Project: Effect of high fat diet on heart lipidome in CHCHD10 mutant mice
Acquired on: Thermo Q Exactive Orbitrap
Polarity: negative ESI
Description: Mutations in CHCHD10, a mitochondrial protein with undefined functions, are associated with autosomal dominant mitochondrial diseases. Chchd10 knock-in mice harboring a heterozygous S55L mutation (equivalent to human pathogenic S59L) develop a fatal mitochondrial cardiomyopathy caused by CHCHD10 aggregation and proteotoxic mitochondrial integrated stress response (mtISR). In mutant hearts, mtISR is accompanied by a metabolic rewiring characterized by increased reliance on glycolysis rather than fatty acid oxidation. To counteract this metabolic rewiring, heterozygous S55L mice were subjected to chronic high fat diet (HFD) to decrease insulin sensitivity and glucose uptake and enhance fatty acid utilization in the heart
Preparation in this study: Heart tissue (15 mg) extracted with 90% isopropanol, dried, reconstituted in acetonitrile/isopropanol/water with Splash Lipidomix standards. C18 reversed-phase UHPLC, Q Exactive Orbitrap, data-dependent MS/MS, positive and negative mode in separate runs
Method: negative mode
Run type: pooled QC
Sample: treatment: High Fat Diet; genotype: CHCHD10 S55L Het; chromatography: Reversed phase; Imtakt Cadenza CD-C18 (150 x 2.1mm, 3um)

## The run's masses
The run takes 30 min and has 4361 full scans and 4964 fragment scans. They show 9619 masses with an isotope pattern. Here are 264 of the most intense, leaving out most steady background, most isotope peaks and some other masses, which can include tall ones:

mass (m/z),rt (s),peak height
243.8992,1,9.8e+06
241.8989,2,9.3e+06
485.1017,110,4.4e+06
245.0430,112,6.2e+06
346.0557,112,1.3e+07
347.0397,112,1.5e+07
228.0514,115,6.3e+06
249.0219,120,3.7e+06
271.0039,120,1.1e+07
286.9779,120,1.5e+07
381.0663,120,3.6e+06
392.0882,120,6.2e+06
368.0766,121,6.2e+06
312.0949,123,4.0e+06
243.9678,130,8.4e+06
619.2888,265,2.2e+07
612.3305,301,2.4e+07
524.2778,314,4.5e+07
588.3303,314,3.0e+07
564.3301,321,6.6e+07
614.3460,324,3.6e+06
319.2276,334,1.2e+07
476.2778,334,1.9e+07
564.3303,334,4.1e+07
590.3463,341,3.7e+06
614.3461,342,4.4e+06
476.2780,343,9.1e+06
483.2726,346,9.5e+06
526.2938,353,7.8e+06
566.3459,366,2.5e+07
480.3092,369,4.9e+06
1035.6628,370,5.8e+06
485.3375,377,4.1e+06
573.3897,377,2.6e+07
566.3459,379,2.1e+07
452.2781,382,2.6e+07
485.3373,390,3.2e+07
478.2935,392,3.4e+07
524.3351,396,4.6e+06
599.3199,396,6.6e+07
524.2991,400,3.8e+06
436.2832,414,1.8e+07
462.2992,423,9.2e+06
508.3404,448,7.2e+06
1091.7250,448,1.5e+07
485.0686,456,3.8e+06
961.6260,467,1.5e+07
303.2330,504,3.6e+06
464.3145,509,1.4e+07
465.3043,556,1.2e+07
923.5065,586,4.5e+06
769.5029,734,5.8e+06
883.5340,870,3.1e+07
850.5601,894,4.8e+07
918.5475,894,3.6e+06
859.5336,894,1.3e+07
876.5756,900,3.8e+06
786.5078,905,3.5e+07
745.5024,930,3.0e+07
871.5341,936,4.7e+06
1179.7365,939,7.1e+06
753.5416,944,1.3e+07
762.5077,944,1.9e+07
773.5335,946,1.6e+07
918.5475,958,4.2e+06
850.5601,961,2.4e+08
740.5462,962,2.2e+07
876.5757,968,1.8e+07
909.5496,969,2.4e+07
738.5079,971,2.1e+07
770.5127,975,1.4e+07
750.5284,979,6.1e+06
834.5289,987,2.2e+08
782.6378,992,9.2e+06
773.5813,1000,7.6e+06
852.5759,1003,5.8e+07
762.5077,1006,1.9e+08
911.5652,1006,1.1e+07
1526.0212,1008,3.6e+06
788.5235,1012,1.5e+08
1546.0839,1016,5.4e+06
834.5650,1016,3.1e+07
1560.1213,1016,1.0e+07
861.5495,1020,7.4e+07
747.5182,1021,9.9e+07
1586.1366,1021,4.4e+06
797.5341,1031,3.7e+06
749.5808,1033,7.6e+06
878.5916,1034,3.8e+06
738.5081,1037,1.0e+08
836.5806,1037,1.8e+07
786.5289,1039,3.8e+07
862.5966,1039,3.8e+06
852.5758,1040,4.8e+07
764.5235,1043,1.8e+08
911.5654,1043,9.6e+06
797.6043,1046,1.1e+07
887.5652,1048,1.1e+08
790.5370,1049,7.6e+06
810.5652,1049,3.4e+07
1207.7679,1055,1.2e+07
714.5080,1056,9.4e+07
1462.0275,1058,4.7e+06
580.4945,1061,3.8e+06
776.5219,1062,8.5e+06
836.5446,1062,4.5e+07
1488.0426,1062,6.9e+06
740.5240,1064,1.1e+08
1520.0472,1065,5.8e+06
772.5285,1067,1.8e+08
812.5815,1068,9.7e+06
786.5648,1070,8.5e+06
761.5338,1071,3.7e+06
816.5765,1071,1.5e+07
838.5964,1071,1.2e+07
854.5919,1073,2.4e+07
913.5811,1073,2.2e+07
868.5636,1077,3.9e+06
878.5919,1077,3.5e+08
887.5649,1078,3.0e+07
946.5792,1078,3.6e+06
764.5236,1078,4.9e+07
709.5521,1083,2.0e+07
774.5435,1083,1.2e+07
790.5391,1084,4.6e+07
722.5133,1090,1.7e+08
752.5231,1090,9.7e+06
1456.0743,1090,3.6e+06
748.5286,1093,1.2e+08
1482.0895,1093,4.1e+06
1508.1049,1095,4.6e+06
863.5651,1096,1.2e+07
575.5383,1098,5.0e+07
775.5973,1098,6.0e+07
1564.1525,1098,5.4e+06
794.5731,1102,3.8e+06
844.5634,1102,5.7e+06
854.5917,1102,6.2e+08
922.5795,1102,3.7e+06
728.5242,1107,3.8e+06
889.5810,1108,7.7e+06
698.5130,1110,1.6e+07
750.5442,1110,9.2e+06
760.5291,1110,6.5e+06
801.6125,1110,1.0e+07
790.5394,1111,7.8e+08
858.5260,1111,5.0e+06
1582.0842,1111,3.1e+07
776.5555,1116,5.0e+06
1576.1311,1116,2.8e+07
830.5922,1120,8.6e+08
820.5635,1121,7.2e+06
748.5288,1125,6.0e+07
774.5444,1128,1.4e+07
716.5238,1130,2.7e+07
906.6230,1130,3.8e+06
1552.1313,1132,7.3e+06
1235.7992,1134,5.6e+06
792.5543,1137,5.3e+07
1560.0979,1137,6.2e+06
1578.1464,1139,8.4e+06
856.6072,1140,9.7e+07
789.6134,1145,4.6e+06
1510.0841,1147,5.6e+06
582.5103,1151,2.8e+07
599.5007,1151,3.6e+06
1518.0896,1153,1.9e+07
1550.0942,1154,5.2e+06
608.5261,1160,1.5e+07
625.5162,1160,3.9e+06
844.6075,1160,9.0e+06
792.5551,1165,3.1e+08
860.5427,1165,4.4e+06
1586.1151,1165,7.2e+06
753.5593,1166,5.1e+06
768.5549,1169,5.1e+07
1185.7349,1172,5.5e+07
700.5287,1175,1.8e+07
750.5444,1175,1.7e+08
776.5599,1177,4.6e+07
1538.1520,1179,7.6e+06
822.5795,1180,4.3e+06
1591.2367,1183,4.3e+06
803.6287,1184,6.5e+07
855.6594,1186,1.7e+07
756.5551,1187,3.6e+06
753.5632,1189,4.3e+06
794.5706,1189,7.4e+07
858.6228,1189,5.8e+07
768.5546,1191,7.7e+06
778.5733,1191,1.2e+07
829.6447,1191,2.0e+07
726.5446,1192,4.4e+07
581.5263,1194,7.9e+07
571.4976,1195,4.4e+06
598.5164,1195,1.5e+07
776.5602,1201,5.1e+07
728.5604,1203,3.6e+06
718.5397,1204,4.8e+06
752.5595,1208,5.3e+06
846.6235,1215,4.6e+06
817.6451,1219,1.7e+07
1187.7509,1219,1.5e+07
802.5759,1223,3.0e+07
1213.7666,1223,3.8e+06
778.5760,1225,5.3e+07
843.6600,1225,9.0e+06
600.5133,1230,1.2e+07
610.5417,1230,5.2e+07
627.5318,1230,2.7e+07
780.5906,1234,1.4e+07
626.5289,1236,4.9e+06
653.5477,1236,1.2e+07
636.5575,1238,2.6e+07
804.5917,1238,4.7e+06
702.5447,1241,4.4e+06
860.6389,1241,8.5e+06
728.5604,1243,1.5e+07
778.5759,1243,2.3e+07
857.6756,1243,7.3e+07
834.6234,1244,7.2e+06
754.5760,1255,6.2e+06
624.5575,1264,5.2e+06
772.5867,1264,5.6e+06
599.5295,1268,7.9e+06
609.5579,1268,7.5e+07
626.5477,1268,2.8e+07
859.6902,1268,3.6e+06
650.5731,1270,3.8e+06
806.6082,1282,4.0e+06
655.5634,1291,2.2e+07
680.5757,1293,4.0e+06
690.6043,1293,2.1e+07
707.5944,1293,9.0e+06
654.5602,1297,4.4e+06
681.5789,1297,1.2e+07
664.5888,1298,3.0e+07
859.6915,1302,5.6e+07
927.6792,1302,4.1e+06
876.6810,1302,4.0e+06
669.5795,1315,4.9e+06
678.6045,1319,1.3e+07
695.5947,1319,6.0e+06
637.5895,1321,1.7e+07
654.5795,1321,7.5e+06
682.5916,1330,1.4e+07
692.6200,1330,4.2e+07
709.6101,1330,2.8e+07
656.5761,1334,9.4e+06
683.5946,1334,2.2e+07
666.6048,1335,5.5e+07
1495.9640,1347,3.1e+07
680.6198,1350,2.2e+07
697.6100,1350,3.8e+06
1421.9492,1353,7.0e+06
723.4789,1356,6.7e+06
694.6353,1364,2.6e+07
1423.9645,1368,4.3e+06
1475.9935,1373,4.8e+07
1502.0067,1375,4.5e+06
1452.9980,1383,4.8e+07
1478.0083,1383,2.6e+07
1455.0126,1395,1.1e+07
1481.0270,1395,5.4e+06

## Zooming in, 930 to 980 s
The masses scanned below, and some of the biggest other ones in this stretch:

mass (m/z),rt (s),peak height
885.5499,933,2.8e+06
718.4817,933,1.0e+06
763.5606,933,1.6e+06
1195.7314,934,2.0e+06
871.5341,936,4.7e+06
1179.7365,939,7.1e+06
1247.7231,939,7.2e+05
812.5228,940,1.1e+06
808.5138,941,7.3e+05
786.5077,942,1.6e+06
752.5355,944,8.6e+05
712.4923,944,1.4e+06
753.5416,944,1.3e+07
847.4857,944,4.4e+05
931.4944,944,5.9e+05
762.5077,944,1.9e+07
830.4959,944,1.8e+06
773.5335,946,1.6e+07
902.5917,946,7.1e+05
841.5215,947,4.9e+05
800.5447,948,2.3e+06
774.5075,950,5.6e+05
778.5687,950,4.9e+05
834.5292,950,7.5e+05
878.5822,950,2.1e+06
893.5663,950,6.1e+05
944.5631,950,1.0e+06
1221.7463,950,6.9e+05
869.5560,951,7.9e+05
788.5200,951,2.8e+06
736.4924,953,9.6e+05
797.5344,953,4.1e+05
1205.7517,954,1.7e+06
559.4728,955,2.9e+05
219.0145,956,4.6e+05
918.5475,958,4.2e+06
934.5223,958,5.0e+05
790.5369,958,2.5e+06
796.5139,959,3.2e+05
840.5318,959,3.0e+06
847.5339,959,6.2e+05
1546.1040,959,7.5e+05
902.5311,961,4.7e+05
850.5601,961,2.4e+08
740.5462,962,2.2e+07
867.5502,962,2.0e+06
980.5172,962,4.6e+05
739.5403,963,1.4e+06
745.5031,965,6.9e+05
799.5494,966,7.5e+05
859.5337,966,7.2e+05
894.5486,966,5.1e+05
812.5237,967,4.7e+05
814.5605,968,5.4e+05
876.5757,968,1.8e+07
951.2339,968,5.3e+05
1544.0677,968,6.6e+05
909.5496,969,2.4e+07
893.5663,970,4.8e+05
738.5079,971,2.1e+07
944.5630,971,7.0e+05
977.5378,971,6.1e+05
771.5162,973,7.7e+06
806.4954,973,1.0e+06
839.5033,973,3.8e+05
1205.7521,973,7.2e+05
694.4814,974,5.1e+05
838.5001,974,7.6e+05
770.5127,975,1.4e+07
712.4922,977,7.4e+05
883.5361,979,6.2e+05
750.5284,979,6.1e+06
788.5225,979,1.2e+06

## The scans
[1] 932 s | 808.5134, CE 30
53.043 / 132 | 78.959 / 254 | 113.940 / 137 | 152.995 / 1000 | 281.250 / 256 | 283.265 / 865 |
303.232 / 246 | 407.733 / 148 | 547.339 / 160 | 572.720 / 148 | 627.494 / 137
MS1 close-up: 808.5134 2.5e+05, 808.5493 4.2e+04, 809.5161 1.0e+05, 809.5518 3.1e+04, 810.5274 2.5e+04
Ion formula C44H75NO10P-; adduct and structure open. Estimated probability 0.99. Likely class: Glycerophospholipids.
Peak formulas, by exact mass: 78.959 O3P-; 152.995 C3H6O5P-; 283.265 C18H35O2-; 547.339 C28H52O8P-

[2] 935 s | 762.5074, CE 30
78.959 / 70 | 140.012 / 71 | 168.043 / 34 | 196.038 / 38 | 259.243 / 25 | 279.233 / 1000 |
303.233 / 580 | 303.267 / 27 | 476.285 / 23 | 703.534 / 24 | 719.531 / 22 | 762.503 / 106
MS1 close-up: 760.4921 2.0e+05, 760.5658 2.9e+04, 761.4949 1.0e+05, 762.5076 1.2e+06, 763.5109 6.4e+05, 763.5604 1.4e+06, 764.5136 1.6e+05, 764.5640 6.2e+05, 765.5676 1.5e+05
Comes out with scan 1, and the two masses fit one molecule, C43H74NO8P, as [M+HCOO]- there and [M-H]- here. Lipid: PE 18:2_20:4 (C43H74NO8P, [M-H]-).
Peak formulas, by exact mass: 78.959 O3P-; 140.012 C2H7NO4P-; 279.233 C18H31O2-; 303.233 C20H31O2-; 762.503 C43H73NO8P- precursor

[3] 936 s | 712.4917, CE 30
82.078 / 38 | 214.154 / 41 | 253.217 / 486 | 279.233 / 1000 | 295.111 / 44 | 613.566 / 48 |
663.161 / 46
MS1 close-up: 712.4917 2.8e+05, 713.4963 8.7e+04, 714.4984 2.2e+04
Ion C39H71NO8P-, likely [M-H]- of C39H72NO8P; structure open. Estimated probability 0.95.
Peak formulas, by exact mass: 253.217 C16H29O2-; 279.233 C18H31O2-; 295.111 C15H20O4P-

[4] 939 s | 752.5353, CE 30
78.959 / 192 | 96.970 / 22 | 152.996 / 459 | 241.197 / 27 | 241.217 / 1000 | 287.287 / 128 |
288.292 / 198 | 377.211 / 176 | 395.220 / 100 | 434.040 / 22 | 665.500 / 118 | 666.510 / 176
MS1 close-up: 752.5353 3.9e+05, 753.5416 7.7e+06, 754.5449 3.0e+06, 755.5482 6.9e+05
No annotation.

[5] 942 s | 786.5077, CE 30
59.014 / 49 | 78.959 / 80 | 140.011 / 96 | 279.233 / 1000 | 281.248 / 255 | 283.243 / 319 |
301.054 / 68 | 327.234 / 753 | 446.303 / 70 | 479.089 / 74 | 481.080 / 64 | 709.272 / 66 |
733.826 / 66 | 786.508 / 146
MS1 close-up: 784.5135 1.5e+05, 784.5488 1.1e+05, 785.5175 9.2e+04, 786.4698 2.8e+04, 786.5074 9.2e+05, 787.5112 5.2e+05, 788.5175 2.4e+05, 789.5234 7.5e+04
The fragments point to phosphatidylethanolamine: PE 18:2_22:6, C45H74NO8P, [M-H]-. Chain lengths come from the fragments; sn-positions and double-bond positions are open.
Peak formulas, by exact mass: 59.014 C2H3O2-; 78.959 O3P-; 140.011 C2H7NO4P-; 279.233 C18H31O2-; 281.248 C18H33O2-; 283.243 C21H31-; 327.234 C22H31O2-; 446.303 C23H45NO5P-; 786.508 C45H73NO8P- precursor

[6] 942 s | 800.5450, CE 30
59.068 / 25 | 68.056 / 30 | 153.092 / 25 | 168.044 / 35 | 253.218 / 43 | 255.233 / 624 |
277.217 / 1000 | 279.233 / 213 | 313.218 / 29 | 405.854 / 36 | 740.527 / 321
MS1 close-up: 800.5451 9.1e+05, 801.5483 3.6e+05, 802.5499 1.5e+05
[M+HCOO]- of PC 16:0_18:3, C42H78NO8P (rule-based lipid annotation).
Peak formulas, by exact mass: 253.218 C16H29O2-; 255.233 C16H31O2-; 277.217 C18H29O2-; 279.233 C18H31O2-

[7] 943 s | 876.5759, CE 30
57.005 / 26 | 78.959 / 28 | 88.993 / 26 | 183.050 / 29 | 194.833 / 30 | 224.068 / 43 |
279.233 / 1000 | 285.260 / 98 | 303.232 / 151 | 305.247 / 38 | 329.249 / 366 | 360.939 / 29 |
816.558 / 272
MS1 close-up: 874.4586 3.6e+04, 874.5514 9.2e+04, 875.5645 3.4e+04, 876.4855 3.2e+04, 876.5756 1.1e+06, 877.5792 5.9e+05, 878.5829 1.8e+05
Lipid: PC 18:2_22:5 (C48H82NO8P, [M+HCOO]-). Double-bond positions are not determined.
Peak formulas, by exact mass: 224.068 C7H15NO5P-; 279.233 C18H31O2-; 303.232 C20H31O2-; 329.249 C22H33O2-

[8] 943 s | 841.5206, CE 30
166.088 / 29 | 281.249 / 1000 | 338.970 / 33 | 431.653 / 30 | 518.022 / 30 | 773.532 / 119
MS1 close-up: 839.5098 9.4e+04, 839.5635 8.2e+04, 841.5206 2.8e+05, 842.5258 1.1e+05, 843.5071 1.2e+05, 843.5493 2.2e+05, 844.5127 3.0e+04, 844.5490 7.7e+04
Best ion formula, uncertain: C43H79NaO12P-.
Peak formulas, by exact mass: 281.249 C18H33O2-

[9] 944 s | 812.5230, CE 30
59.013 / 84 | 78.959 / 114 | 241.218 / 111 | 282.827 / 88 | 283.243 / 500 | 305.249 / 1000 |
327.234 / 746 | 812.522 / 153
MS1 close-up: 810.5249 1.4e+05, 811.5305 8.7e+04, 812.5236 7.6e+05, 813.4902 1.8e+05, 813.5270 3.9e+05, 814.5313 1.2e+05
Ion C47H75NO8P-, likely [M-H]- of C47H76NO8P; structure open. Estimated probability 0.99. Likely class: Glycerophospholipids.
Peak formulas, by exact mass: 59.013 C2H3O2-; 78.959 O3P-; 241.218 C15H29O2-; 283.243 C21H31-; 305.249 C20H33O2-; 327.234 C22H31O2-; 812.522 C47H75NO8P- precursor

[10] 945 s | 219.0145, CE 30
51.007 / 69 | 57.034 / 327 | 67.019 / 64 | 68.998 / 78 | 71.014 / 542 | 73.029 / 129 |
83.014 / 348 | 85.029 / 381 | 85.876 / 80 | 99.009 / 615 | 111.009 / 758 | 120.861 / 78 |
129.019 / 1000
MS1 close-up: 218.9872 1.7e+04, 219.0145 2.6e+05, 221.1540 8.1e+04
Ion formula C7H7O8-; adduct and structure open. Estimated probability 0.99.
Peak formulas, by exact mass: 57.034 C3H5O-; 67.019 C4H3O-; 68.998 C3HO2-; 71.014 C3H3O2-; 73.029 C3H5O2-; 83.014 C4H3O2-; 85.029 C4H5O2-; 99.009 C4H3O3-; 111.009 C5H3O3-; 129.019 C5H5O4- (loss of C2H2O4)

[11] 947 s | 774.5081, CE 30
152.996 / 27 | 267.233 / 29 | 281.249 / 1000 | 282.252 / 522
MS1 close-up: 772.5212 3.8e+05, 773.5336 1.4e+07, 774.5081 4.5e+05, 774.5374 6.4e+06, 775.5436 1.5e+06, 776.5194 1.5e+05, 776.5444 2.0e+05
Ion C44H73NO8P-, likely [M-H]- of C44H74NO8P; structure open. Estimated probability 0.90. Likely class: Glycerophospholipids. This scan alone may not settle the call. The spectrum may be mixed.
Peak formulas, by exact mass: 281.249 C18H33O2-

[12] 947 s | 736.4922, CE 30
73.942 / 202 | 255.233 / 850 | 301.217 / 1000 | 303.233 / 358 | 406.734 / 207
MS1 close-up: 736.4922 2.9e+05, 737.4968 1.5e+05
Ion C41H71NO8P-, likely [M-H]- of C41H72NO8P; structure open. Estimated probability 0.91. Likely class: Glycerophospholipids.
Peak formulas, by exact mass: 255.233 C16H31O2-; 301.217 C20H29O2-; 303.233 C20H31O2-

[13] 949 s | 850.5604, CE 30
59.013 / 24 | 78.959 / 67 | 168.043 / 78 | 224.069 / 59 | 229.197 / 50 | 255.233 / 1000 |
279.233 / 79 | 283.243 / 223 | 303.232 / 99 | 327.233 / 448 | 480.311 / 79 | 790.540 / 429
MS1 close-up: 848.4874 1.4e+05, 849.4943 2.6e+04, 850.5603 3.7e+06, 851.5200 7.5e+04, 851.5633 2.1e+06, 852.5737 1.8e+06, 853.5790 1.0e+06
Level 3: PC 16:0_22:6 | C46H80NO8P | [M+HCOO]-. Chain lengths come from the fragments; sn-positions and double-bond positions are open.
Peak formulas, by exact mass: 78.959 O3P-; 168.043 C4H11NO4P-; 224.069 C7H15NO5P-; 229.197 C17H25-; 255.233 C16H31O2-; 279.233 C18H31O2-; 283.243 C21H31-; 327.233 C22H31O2-; 480.311 C30H42NO4-; 790.540 C45H77NO8P- (loss of C2H4O2)

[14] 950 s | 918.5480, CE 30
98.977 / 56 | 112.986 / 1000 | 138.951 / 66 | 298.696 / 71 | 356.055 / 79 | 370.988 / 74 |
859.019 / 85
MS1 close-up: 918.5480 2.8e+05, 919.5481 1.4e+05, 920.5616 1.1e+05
Elutes with scan 13, and together they fit one molecule, C46H80NO8P, as [M+HCOO]- there and [M+HCOO+HCOONa]- here. The ion is then C48H82NNaO12P-.
Peak formulas, by exact mass: 112.986 C2H2NaO4-

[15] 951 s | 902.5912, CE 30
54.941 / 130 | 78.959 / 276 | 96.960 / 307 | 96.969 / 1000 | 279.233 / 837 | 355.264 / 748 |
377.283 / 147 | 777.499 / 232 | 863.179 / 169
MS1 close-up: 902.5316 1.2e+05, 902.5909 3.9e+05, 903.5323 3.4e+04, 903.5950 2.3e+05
[M+HCOO]- of PC 42:8, C50H84NO8P. Estimated probability 0.92.
Peak formulas, by exact mass: 78.959 O3P-; 96.969 H2O4P-; 279.233 C18H31O2-; 355.264 C24H35O2-; 377.283 C20H42O4P-

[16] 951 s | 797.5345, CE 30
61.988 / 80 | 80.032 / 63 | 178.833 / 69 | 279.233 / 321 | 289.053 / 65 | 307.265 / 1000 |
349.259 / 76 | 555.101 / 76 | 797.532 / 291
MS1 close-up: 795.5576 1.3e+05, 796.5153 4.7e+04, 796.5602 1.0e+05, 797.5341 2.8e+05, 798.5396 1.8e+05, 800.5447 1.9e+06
Best ion formula, uncertain: C44H78O10P-.
Peak formulas, by exact mass: 279.233 C18H31O2-; 307.265 C20H35O2-; 349.259 C18H37O6-; 797.532 C44H78O10P- precursor

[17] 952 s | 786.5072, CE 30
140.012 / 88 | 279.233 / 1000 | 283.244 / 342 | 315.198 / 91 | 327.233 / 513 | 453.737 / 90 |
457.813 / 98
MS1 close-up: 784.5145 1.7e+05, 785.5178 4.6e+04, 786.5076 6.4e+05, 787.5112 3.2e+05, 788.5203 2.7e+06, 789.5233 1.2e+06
[M-H]- of PE 18:2_22:6, C45H74NO8P (rule-based lipid annotation). Double-bond positions are not determined.
Peak formulas, by exact mass: 140.012 C2H7NO4P-; 279.233 C18H31O2-; 327.233 C22H31O2-

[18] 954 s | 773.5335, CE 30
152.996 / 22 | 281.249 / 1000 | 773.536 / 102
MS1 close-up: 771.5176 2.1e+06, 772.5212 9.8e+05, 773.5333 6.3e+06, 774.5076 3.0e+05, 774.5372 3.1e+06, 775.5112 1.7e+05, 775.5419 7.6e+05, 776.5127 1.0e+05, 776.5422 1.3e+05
Ion C42H78O10P-, likely [M-H]- of C42H79O10P; structure open. Estimated probability 0.99.
Peak formulas, by exact mass: 281.249 C18H33O2-; 773.536 C42H78O10P- precursor

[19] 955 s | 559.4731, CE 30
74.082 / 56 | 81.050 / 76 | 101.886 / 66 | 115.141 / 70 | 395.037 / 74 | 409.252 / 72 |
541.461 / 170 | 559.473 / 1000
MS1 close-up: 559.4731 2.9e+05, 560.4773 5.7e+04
Best ion formula, uncertain: C36H63O4-.

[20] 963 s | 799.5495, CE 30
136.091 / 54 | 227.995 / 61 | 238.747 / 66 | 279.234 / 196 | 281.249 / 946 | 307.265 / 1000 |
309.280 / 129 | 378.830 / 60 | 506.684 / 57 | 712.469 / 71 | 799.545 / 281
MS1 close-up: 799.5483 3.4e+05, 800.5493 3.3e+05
Ion formula C44H80O10P-; adduct and structure open. Estimated probability 1.00. Likely class: Glycerophospholipids.
Peak formulas, by exact mass: 281.249 C18H33O2-; 307.265 C20H35O2-; 309.280 C20H37O2-; 799.545 C44H80O10P- precursor

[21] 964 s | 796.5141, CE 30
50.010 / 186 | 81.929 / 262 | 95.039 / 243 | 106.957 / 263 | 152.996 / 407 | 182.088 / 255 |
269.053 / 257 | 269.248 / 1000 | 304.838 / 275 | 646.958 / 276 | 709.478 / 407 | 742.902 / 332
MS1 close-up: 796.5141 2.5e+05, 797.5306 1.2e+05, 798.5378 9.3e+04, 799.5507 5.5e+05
Best ion formula, uncertain: C43H75NO10P-.

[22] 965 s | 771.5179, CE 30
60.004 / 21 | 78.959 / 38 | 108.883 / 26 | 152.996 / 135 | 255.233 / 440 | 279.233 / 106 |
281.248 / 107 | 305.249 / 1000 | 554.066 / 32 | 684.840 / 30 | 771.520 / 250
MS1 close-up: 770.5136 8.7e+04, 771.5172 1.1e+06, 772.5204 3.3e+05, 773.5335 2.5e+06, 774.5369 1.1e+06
Lipid: PG 16:0_20:3 (C42H77O10P, [M-H]-).
Peak formulas, by exact mass: 152.996 C3H6O5P-; 255.233 C16H31O2-; 279.233 C18H31O2-; 281.248 C18H33O2-; 305.249 C20H33O2-; 771.520 C42H76O10P- precursor

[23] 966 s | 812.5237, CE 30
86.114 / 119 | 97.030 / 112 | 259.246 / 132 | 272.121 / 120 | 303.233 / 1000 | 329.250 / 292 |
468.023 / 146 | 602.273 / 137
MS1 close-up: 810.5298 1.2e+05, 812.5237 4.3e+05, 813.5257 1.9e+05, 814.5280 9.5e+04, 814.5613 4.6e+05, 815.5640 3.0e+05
Ion C47H75NO8P-, likely [M-H]- of C47H76NO8P; structure open. Estimated probability 0.92. Likely class: Glycerophospholipids.
Peak formulas, by exact mass: 97.030 C5H5O2-; 303.233 C20H31O2-

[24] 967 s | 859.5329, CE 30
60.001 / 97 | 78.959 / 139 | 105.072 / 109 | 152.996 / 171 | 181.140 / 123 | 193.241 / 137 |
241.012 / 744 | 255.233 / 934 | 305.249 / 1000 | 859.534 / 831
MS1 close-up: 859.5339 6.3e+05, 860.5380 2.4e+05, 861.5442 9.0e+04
Lipid: PI 16:0_20:3 (C45H81O13P, [M-H]-). Chain lengths come from the fragments; sn-positions and double-bond positions are open.
Peak formulas, by exact mass: 78.959 O3P-; 105.072 C8H9-; 152.996 C3H6O5P-; 241.012 C6H10O8P-; 255.233 C16H31O2-; 305.249 C20H33O2-; 859.534 C45H80O13P- precursor

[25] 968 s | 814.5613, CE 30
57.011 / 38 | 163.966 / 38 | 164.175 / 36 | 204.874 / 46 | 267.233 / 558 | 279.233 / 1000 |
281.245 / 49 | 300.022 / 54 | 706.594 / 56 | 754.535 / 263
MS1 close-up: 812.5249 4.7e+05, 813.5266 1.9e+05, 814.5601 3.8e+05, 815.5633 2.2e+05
Fragments are those of a phosphatidylcholine. Mass fits PC 17:1_18:2, C43H80NO8P, as [M+HCOO]-. Chain lengths come from the fragments; sn-positions and double-bond positions are open.
Peak formulas, by exact mass: 267.233 C17H31O2-; 279.233 C18H31O2-

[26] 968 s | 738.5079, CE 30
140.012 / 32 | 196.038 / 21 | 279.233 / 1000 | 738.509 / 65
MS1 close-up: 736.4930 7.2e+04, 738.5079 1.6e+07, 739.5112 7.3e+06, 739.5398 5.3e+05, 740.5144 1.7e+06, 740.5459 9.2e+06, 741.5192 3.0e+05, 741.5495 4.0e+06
[M-H]- of PE 18:2_18:2, C41H74NO8P (rule-based lipid annotation).
Peak formulas, by exact mass: 279.233 C18H31O2-; 738.509 C41H73NO8P- precursor

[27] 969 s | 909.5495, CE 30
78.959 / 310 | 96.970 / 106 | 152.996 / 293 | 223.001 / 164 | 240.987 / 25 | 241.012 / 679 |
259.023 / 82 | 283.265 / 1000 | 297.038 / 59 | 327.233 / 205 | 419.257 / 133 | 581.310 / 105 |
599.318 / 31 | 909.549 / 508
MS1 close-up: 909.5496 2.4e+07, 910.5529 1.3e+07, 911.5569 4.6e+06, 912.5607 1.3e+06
phosphatidylinositol; PI 18:0_22:6; C49H83O13P; [M-H]-. Chain lengths come from the fragments; sn-positions and double-bond positions are open.
Peak formulas, by exact mass: 78.959 O3P-; 96.970 H2O4P-; 152.996 C3H6O5P-; 223.001 C6H8O7P-; 241.012 C6H10O8P-; 259.023 C6H12O9P-; 283.265 C18H35O2-; 297.038 C9H14O9P-; 327.233 C22H31O2-; 419.257 C21H40O6P-; 581.310 C27H50O11P-; 909.549 C49H82O13P- precursor

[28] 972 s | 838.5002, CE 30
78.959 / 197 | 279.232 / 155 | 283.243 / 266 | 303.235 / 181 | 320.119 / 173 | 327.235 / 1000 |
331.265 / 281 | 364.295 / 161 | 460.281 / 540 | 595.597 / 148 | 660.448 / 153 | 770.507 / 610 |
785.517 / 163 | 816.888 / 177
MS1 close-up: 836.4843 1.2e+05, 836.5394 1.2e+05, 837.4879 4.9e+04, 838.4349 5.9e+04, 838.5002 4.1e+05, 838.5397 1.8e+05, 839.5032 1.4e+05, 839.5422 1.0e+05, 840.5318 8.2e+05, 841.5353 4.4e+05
Best ion formula, uncertain: C46H74NNaO9P-. This ion alone may not settle the call.

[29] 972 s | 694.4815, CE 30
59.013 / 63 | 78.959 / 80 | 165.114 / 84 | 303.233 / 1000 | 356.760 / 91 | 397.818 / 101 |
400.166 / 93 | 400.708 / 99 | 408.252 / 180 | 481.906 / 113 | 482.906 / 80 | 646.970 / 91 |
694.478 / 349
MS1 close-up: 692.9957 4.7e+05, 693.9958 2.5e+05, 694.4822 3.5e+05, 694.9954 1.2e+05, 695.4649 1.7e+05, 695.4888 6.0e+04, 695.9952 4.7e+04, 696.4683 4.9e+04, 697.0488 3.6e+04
Ion C39H69NO7P-, likely [M-H]- of C39H70NO7P; structure open. Estimated probability 0.94. Likely class: Glycerophospholipids.
Peak formulas, by exact mass: 59.013 C2H3O2-; 78.959 O3P-; 165.114 C7H17O4-; 303.233 C20H31O2-; 408.252 C19H39NO6P-; 694.478 C39H69NO7P- precursor

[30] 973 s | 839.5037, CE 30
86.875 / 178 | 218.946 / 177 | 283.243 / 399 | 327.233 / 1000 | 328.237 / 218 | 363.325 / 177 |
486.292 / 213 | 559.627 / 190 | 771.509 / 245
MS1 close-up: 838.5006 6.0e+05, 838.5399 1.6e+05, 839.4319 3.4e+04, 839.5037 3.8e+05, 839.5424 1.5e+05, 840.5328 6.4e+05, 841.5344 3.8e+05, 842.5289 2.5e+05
Comes out with scan 22, and together they fit one molecule, C42H77O10P, as [M-H]- there and [M-H+HCOONa]- here. The ion is then C43H77NaO12P-.
Peak formulas, by exact mass: 283.243 C21H31-; 327.233 C22H31O2-; 363.325 C22H44NaO2-

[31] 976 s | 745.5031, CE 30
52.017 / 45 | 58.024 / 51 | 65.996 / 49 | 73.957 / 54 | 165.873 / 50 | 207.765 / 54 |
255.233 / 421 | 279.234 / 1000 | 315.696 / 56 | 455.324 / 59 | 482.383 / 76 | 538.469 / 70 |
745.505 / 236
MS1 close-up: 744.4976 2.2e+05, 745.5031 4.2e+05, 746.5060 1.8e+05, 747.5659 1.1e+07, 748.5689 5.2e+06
Best ion formula, uncertain: C40H74O10P-.
Peak formulas, by exact mass: 255.233 C16H31O2-; 279.234 C18H31O2-; 745.505 C40H74O10P- precursor

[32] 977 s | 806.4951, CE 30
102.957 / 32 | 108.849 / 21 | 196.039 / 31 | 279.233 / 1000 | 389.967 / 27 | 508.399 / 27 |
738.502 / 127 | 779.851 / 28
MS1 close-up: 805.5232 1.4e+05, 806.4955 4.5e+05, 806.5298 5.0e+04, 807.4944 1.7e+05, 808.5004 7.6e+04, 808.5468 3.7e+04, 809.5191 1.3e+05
Elutes with scan 26, and together they fit one molecule, C41H74NO8P, as [M-H]- there and [M-H+HCOONa]- here. Likely the lipid PE 36:4 (C41H74NO8P, [M-H+HCOONa]-). This ion alone may not settle the call. Estimated probability 0.85.
Peak formulas, by exact mass: 279.233 C18H31O2-

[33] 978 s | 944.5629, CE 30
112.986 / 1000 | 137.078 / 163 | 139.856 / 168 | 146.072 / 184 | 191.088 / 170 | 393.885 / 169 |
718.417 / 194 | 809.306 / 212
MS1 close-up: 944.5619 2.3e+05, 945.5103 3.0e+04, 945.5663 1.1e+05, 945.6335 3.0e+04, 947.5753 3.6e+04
This mass peaks at the same time as that of scan 7, and together they fit one molecule, C48H82NO8P, as [M+HCOO]- there and [M+HCOO+HCOONa]- here. So this ion is probably C50H84NNaO12P-.
Peak formulas, by exact mass: 112.986 C2H2NaO4-

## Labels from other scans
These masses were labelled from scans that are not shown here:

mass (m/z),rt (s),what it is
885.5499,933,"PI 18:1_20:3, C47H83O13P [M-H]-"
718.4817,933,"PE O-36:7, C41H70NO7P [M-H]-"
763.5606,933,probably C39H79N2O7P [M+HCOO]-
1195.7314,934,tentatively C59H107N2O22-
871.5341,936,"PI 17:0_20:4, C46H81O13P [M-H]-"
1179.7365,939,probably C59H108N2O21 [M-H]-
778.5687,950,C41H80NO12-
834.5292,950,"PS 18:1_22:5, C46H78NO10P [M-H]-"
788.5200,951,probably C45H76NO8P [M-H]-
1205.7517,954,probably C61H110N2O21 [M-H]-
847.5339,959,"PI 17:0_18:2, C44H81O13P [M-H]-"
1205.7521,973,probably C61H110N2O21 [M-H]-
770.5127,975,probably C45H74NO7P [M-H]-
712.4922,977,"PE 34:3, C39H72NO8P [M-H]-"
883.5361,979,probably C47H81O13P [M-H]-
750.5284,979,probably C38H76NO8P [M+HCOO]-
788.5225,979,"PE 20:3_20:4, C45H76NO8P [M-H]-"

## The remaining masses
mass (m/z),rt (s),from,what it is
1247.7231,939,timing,probably [M-H+HCOONa]- of the molecule that gives 1179.7365 (C59H108N2O21)
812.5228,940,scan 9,probably C47H76NO8P [M-H]-
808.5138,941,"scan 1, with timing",probably [M+HCOO]- of the molecule that gives 762.5077 (PE 18:2_20:4)
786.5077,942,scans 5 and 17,"PE 18:2_22:6, C45H74NO8P [M-H]-"
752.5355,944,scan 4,unknown
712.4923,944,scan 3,probably C39H72NO8P [M-H]-
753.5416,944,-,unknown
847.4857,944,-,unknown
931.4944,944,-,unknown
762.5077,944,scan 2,"PE 18:2_20:4, C43H74NO8P [M-H]-"
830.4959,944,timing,probably [M-H+HCOONa]- of the molecule that gives 762.5077 (PE 18:2_20:4)
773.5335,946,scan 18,probably C42H79O10P [M-H]-
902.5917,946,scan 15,"PC 42:8, C50H84NO8P [M+HCOO]-"
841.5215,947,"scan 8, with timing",probably [M-H+HCOONa]- of the molecule that gives 773.5335 (C42H79O10P)
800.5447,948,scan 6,"PC 16:0_18:3, C42H78NO8P [M+HCOO]-"
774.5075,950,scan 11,probably C44H74NO8P [M-H]- (the spectrum may be mixed)
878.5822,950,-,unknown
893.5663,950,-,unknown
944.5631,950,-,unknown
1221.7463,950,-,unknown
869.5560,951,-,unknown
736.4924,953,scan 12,probably C41H72NO8P [M-H]-
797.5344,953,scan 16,tentatively C44H78O10P-
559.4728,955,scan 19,tentatively C36H63O4-
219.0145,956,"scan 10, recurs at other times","C7H7O8- (perhaps background, or a peak's tail)"
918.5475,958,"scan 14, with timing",probably [M+HCOO+HCOONa]- of the molecule that gives 850.5601 (PC 16:0_22:6)
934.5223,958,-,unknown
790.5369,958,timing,probably an in-source fragment of the molecule that gives 850.5601 (PC 16:0_22:6)
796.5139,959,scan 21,tentatively C43H75NO10P-
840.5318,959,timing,probably [M+Cl]- of the molecule that gives 850.5601 (PC 16:0_22:6)
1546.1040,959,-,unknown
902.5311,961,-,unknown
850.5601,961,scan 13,"PC 16:0_22:6, C46H80NO8P [M+HCOO]-"
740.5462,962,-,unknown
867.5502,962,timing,probably [M+NO3]- of the molecule that gives 850.5601 (PC 16:0_22:6)
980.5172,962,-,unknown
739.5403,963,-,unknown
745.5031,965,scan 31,tentatively C40H74O10P-
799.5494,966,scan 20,C44H80O10P-
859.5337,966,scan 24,"PI 16:0_20:3, C45H81O13P [M-H]-"
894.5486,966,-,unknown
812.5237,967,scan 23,probably C47H76NO8P [M-H]-
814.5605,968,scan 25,"PC 17:1_18:2, C43H80NO8P [M+HCOO]-"
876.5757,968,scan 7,"PC 18:2_22:5, C48H82NO8P [M+HCOO]-"
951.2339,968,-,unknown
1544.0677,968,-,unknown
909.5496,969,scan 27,"PI 18:0_22:6, C49H83O13P [M-H]-"
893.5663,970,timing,probably [M+NO3]- of the molecule that gives 876.5757 (PC 18:2_22:5)
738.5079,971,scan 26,"PE 18:2_18:2, C41H74NO8P [M-H]-"
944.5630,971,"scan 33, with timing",probably [M+HCOO+HCOONa]- of the molecule that gives 876.5757 (PC 18:2_22:5)
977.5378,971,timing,probably [M-H+HCOONa]- of the molecule that gives 909.5496 (PI 18:0_22:6)
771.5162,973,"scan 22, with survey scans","probably an isotope peak of 770.5127, and not the ion that its scan alone suggests"
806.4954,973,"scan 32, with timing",probably [M-H+HCOONa]- of the molecule that gives 738.5079 (PE 18:2_18:2)
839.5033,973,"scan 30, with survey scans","probably an isotope peak of 838.5001, and not the ion that its scan alone suggests"
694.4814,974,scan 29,probably C39H70NO7P [M-H]-
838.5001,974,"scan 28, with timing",probably [M-H+HCOONa]- of the molecule that gives 770.5127 (C45H74NO7P)

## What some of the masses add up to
- At 939 s, 2 masses probably come from one molecule, C59H108N2O21: 1179.7365 [M-H]- and 1247.7231 [M-H+HCOONa]-.
- At 944 s, 3 masses probably come from one molecule, PE 18:2_20:4 (C43H74NO8P): 762.5077 [M-H]-, 808.5138 [M+HCOO]- and 830.4959 [M-H+HCOONa]-.
- At 946 s, 2 masses probably come from one molecule, C42H79O10P: 773.5335 [M-H]- and 841.5215 [M-H+HCOONa]-.
- At 961 s, 5 masses probably come from one molecule, PC 16:0_22:6 (C46H80NO8P): 850.5601 [M+HCOO]-, 840.5318 [M+Cl]-, 867.5502 [M+NO3]-, 918.5475 [M+HCOO+HCOONa]- and 790.5369 fragment.
- At 968 s, 3 masses probably come from one molecule, PC 18:2_22:5 (C48H82NO8P): 876.5757 [M+HCOO]-, 893.5663 [M+NO3]- and 944.5630 [M+HCOO+HCOONa]-.
- At 969 s, 2 masses probably come from one molecule, PI 18:0_22:6 (C49H83O13P): 909.5496 [M-H]- and 977.5378 [M-H+HCOONa]-.
- At 971 s, 2 masses probably come from one molecule, PE 18:2_18:2 (C41H74NO8P): 738.5079 [M-H]- and 806.4954 [M-H+HCOONa]-.
- At 975 s, 2 masses probably come from one molecule, C45H74NO7P: 770.5127 [M-H]- and 838.5001 [M-H+HCOONa]-.